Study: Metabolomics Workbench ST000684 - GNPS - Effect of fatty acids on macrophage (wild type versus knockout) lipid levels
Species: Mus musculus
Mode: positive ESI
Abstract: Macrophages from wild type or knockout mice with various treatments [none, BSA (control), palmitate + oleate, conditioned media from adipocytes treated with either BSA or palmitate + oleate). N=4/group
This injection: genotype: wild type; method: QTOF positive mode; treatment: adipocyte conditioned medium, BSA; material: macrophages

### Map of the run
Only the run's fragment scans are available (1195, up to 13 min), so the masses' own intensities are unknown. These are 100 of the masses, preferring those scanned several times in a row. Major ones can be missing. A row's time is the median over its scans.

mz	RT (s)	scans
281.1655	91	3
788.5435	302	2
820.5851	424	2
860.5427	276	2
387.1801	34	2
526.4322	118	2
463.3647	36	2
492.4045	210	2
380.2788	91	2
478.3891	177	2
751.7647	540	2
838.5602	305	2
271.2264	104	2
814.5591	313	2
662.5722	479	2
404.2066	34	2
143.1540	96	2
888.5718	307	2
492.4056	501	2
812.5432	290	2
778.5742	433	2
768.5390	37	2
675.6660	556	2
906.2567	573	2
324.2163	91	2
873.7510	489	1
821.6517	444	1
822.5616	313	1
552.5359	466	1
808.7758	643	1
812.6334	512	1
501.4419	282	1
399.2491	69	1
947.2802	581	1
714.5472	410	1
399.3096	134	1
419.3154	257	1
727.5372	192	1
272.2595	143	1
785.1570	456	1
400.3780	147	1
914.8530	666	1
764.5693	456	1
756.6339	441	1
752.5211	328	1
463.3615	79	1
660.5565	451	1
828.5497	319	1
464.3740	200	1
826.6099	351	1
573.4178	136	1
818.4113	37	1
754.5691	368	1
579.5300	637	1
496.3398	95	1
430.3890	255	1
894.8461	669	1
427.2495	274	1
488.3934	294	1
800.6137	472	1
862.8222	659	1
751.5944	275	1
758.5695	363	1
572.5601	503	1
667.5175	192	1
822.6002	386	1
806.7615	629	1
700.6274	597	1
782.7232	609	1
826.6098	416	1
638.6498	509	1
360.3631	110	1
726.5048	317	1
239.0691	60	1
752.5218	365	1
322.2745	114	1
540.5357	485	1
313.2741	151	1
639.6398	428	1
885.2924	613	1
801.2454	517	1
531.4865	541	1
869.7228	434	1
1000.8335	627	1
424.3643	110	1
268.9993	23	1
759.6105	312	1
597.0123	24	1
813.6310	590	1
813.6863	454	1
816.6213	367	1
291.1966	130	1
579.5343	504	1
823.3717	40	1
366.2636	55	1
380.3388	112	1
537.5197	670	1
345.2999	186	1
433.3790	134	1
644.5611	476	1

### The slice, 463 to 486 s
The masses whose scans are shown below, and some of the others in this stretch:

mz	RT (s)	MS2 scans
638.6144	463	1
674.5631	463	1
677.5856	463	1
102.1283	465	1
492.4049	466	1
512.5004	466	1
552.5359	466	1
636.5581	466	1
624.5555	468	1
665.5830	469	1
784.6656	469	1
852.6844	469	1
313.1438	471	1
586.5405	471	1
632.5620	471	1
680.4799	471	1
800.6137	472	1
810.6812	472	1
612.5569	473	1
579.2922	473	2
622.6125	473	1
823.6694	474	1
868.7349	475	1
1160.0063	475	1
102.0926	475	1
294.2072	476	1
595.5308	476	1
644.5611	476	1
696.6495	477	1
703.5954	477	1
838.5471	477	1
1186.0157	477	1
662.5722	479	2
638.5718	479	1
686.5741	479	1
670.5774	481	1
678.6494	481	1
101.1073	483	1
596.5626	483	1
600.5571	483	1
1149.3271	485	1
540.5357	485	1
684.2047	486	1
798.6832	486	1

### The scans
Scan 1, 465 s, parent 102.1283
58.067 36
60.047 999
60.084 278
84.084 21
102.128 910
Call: Ion formula probably C6H16N+. Some main peaks are unassigned, so the spectrum may be mixed.

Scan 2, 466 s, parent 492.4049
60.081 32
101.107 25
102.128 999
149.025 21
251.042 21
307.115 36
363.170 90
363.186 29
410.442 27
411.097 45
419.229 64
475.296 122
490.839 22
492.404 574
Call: Small ions: 102.128 C6H16N+. Tentative formulas, best first: C30H54NO4+, score 0.33. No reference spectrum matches.

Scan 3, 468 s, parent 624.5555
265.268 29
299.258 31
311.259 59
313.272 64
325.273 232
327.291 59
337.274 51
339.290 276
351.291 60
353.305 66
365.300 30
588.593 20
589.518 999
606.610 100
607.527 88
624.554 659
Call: diacylglycerol; DG 17:1_18:1; C38H70O5; [M+NH4]+.
Peak formulas, by exact mass: m/z 311.259 C19H35O3+; m/z 313.272 C19H37O3+; m/z 325.273 C20H37O3+; m/z 327.291 C20H39O3+; m/z 337.274 C21H37O3+; m/z 339.290 C21H39O3+; m/z 353.305 C22H41O3+; m/z 589.518 C38H69O4+; m/z 607.527 C38H71O5+; m/z 624.554 C38H74NO5+ (precursor)

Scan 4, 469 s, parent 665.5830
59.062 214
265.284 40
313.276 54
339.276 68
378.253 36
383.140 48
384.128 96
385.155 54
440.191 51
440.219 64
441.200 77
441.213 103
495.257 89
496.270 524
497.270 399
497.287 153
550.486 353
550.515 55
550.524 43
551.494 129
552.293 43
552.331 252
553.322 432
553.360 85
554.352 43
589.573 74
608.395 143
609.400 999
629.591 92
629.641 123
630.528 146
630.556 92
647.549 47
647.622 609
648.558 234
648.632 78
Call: Ion formula C40H77N2O5+; adduct and structure open. Another ion of the same compound would help confirm this.

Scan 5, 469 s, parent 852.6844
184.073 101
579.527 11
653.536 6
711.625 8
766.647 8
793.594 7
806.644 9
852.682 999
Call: [M+H]+ of PC O-42:4, C50H94NO7P (rule-based lipid annotation).
Peak formulas, by exact mass: m/z 184.073 C5H15NO4P+; m/z 711.625 C47H83O4+; m/z 766.647 C46H89NO5P+; m/z 806.644 C48H89NO6P+; m/z 852.682 C50H95NO7P+ (precursor)

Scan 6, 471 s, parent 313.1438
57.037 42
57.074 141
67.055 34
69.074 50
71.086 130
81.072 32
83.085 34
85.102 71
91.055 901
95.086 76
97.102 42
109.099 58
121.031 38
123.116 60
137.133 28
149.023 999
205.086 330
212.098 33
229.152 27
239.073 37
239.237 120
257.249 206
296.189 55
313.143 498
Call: Likely Benzyl butyl phthalate, CCCCOC(=O)c1ccccc1C(=O)OCc1ccccc1 or a close isomer (C19H20O4, [M+H]+). (p = 0.78). Class: Benzene and substituted derivatives.
Peak formulas, by exact mass: m/z 71.086 C5H11+; m/z 85.102 C6H13+; m/z 91.055 C7H7+; m/z 95.086 C7H11+; m/z 97.102 C7H13+; m/z 123.116 C9H15+; m/z 149.023 C8H5O3+; m/z 205.086 C12H13O3+; m/z 313.143 C19H21O4+ (precursor)
Candidates for C19H20O4 [M+H]+, with the chance of each: Benzyl butyl phthalate, CCCCOC(=O)c1ccccc1C(=O)OCc1ccccc1, p=0.43; not listed, p=0.57

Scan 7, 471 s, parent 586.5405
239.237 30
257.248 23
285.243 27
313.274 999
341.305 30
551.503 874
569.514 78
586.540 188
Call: Level 3: DG 16:0_16:0 | C35H68O5 | [M+NH4]+. The spectrum gives chain length, not branching or attachment site.
Peak formulas, by exact mass: m/z 313.274 C19H37O3+; m/z 551.503 C35H67O4+; m/z 569.514 C35H69O5+; m/z 586.540 C35H72NO5+ (precursor)

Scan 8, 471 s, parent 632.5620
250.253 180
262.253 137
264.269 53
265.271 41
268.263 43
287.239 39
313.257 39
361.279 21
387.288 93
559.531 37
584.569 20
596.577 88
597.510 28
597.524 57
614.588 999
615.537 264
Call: Ion formula probably C40H74NO4+.

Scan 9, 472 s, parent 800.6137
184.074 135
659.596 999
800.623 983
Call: Level 4: C45H87NO8P+.
Peak formulas, by exact mass: m/z 184.074 C5H15NO4P+; m/z 659.596 C43H79O4+; m/z 800.623 C45H87NO8P+ (precursor)

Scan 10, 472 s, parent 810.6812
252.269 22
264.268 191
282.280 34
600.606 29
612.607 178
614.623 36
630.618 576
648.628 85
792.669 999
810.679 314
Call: A weak lead: HexCer 42:2;O2, C48H91NO8, [M+H]+. (p = 0.55).
Peak formulas, by exact mass: m/z 264.268 C18H34N+; m/z 612.607 C42H78NO+; m/z 630.618 C42H80NO2+; m/z 648.628 C42H82NO3+; m/z 792.669 C48H90NO7+; m/z 810.679 C48H92NO8+ (precursor)

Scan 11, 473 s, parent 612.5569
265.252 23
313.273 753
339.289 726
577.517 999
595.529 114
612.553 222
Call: DG 16:0_18:1, C37H70O5, [M+NH4]+; diacylglycerol by its class-specific fragments. Chain lengths come from the fragments; sn-positions and double-bond positions are open.
Peak formulas, by exact mass: m/z 313.273 C19H37O3+; m/z 339.289 C21H39O3+; m/z 577.517 C37H69O4+; m/z 595.529 C37H71O5+; m/z 612.553 C37H74NO5+ (precursor)

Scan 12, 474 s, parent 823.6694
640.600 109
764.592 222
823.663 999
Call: [M+Na]+ of SM 41:1;O2, C46H93N2O6P. (p = 0.95).
Peak formulas, by exact mass: m/z 764.592 C43H84NNaO6P+; m/z 823.663 C46H93N2NaO6P+ (precursor)

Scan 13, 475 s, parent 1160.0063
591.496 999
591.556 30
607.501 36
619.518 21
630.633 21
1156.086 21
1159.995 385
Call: Appears at about the same time as scan 7, and together they fit one molecule, C35H68O5, as [M+NH4]+ there and [2M+Na]+ here. The ion is then C70H136NaO10+.

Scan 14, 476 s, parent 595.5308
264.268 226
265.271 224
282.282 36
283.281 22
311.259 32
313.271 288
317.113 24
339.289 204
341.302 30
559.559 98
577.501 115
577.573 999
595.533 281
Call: Elutes with scan 11, and together they fit one molecule, C37H70O5, as [M+NH4]+ there and [M+H]+ here. That would make the ion C37H71O5+.

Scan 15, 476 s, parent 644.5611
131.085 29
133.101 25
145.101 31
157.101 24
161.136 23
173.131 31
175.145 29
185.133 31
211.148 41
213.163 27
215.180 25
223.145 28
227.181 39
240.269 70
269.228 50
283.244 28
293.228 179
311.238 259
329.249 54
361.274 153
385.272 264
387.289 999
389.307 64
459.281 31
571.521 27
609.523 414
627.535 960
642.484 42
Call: Ion formula probably C41H74NO4+.
Peak formulas, by exact mass: m/z 211.148 C16H19+; m/z 240.269 C16H34N+; m/z 311.238 C22H31O+; m/z 329.249 C22H33O2+; m/z 361.274 C23H37O3+; m/z 387.289 C25H39O3+; m/z 609.523 C41H69O3+; m/z 627.535 C41H71O4+

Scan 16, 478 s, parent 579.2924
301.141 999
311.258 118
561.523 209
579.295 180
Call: Ion formula probably C32H44NaO8+. (p = 0.79).
Peak formulas, by exact mass: m/z 301.141 C16H22NaO4+; m/z 311.258 C19H35O3+; m/z 579.295 C32H44NaO8+ (precursor)

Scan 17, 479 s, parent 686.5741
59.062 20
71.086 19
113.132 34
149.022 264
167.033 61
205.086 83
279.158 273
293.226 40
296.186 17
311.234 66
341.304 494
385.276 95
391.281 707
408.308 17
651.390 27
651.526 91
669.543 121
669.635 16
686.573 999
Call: Ion formula C43H76NO5+; adduct and structure open. (p = 0.92). Class: Glycerolipids.
Peak formulas, by exact mass: m/z 113.132 C8H17+; m/z 149.022 C8H5O3+; m/z 167.033 C8H7O4+; m/z 205.086 C12H13O3+; m/z 279.158 C16H23O4+; m/z 293.226 C22H29+; m/z 341.304 C21H41O3+; m/z 669.543 C43H73O5+; m/z 686.573 C43H76NO5+ (precursor)

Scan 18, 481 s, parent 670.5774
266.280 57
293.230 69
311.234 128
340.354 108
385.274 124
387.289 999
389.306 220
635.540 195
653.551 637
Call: Likely formula C43H72O4 ([M+NH4]+, ion C43H76NO4+). (p = 0.87). Class: Glycerolipids.
Peak formulas, by exact mass: m/z 385.274 C25H37O3+; m/z 387.289 C25H39O3+; m/z 389.306 C25H41O3+; m/z 635.540 C43H71O3+; m/z 653.551 C43H73O4+

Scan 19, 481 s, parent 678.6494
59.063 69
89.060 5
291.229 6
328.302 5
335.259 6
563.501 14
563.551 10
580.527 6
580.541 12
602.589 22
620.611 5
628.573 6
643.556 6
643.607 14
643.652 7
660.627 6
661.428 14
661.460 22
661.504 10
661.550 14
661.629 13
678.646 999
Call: Reads as inorganic or metal-containing ion. (p = 0.65)

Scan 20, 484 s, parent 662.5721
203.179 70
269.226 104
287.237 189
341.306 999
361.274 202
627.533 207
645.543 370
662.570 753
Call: Level 3: DG 18:0_20:4 | C41H72O5 | [M+NH4]+.
Peak formulas, by exact mass: m/z 203.179 C15H23+; m/z 269.226 C20H29+; m/z 287.237 C20H31O+; m/z 341.306 C21H41O3+; m/z 361.274 C23H37O3+; m/z 627.533 C41H71O4+; m/z 645.543 C41H73O5+; m/z 662.570 C41H76NO5+ (precursor)

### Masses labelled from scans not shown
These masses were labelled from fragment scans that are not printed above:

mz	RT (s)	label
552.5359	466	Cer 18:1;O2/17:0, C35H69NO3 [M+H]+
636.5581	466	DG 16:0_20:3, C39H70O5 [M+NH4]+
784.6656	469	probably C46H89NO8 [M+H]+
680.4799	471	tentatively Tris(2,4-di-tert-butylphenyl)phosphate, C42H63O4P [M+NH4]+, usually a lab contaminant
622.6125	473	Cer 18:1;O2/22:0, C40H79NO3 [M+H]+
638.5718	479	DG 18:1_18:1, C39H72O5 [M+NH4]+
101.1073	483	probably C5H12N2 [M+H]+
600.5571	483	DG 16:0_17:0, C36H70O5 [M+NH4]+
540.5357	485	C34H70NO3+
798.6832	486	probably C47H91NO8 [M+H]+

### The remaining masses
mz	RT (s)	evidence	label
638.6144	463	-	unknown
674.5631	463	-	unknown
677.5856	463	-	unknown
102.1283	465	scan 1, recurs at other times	tentatively C6H16N+ (the spectrum may be mixed) (perhaps background, or a peak's tail)
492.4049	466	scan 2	unknown
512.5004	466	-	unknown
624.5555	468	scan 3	DG 17:1_18:1, C38H70O5 [M+NH4]+
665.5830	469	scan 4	probably C40H77N2O5+
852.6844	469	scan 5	PC O-42:4, C50H94NO7P [M+H]+
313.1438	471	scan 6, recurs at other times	likely Benzyl butyl phthalate or an isomer, C19H20O4 [M+H]+, usually a lab contaminant (perhaps background, or a peak's tail)
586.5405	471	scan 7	DG 16:0_16:0, C35H68O5 [M+NH4]+
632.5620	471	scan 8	tentatively C40H74NO4+
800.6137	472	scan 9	C45H87NO8P+
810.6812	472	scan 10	tentatively HexCer 42:2;O2, C48H91NO8 [M+H]+
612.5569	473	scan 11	DG 16:0_18:1, C37H70O5 [M+NH4]+
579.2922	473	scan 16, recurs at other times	tentatively C32H44NaO8+ (perhaps background, or a peak's tail)
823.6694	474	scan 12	SM 41:1;O2, C46H93N2O6P [M+Na]+
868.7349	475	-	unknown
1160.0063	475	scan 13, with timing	probably [2M+Na]+ of the molecule that gives 586.5405 (DG 16:0_16:0)
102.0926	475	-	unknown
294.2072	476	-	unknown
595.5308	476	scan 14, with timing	probably [M+H]+ of the molecule that gives 612.5569 (DG 16:0_18:1)
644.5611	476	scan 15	tentatively C41H74NO4+
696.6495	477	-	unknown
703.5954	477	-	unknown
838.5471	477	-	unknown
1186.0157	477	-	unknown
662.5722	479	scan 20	DG 18:0_20:4, C41H72O5 [M+NH4]+
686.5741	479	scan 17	C43H76NO5+
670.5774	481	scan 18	probably C43H72O4 [M+NH4]+
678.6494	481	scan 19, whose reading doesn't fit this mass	unknown
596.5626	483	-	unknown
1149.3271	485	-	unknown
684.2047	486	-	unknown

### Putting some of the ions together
- At 471 s, 2 masses probably come from one molecule, DG 16:0_16:0 (C35H68O5): 586.5405 [M+NH4]+ and 1160.0063 [2M+Na]+.
- At 473 s, 2 masses probably come from one molecule, DG 16:0_18:1 (C37H70O5): 612.5569 [M+NH4]+ and 595.5308 [M+H]+.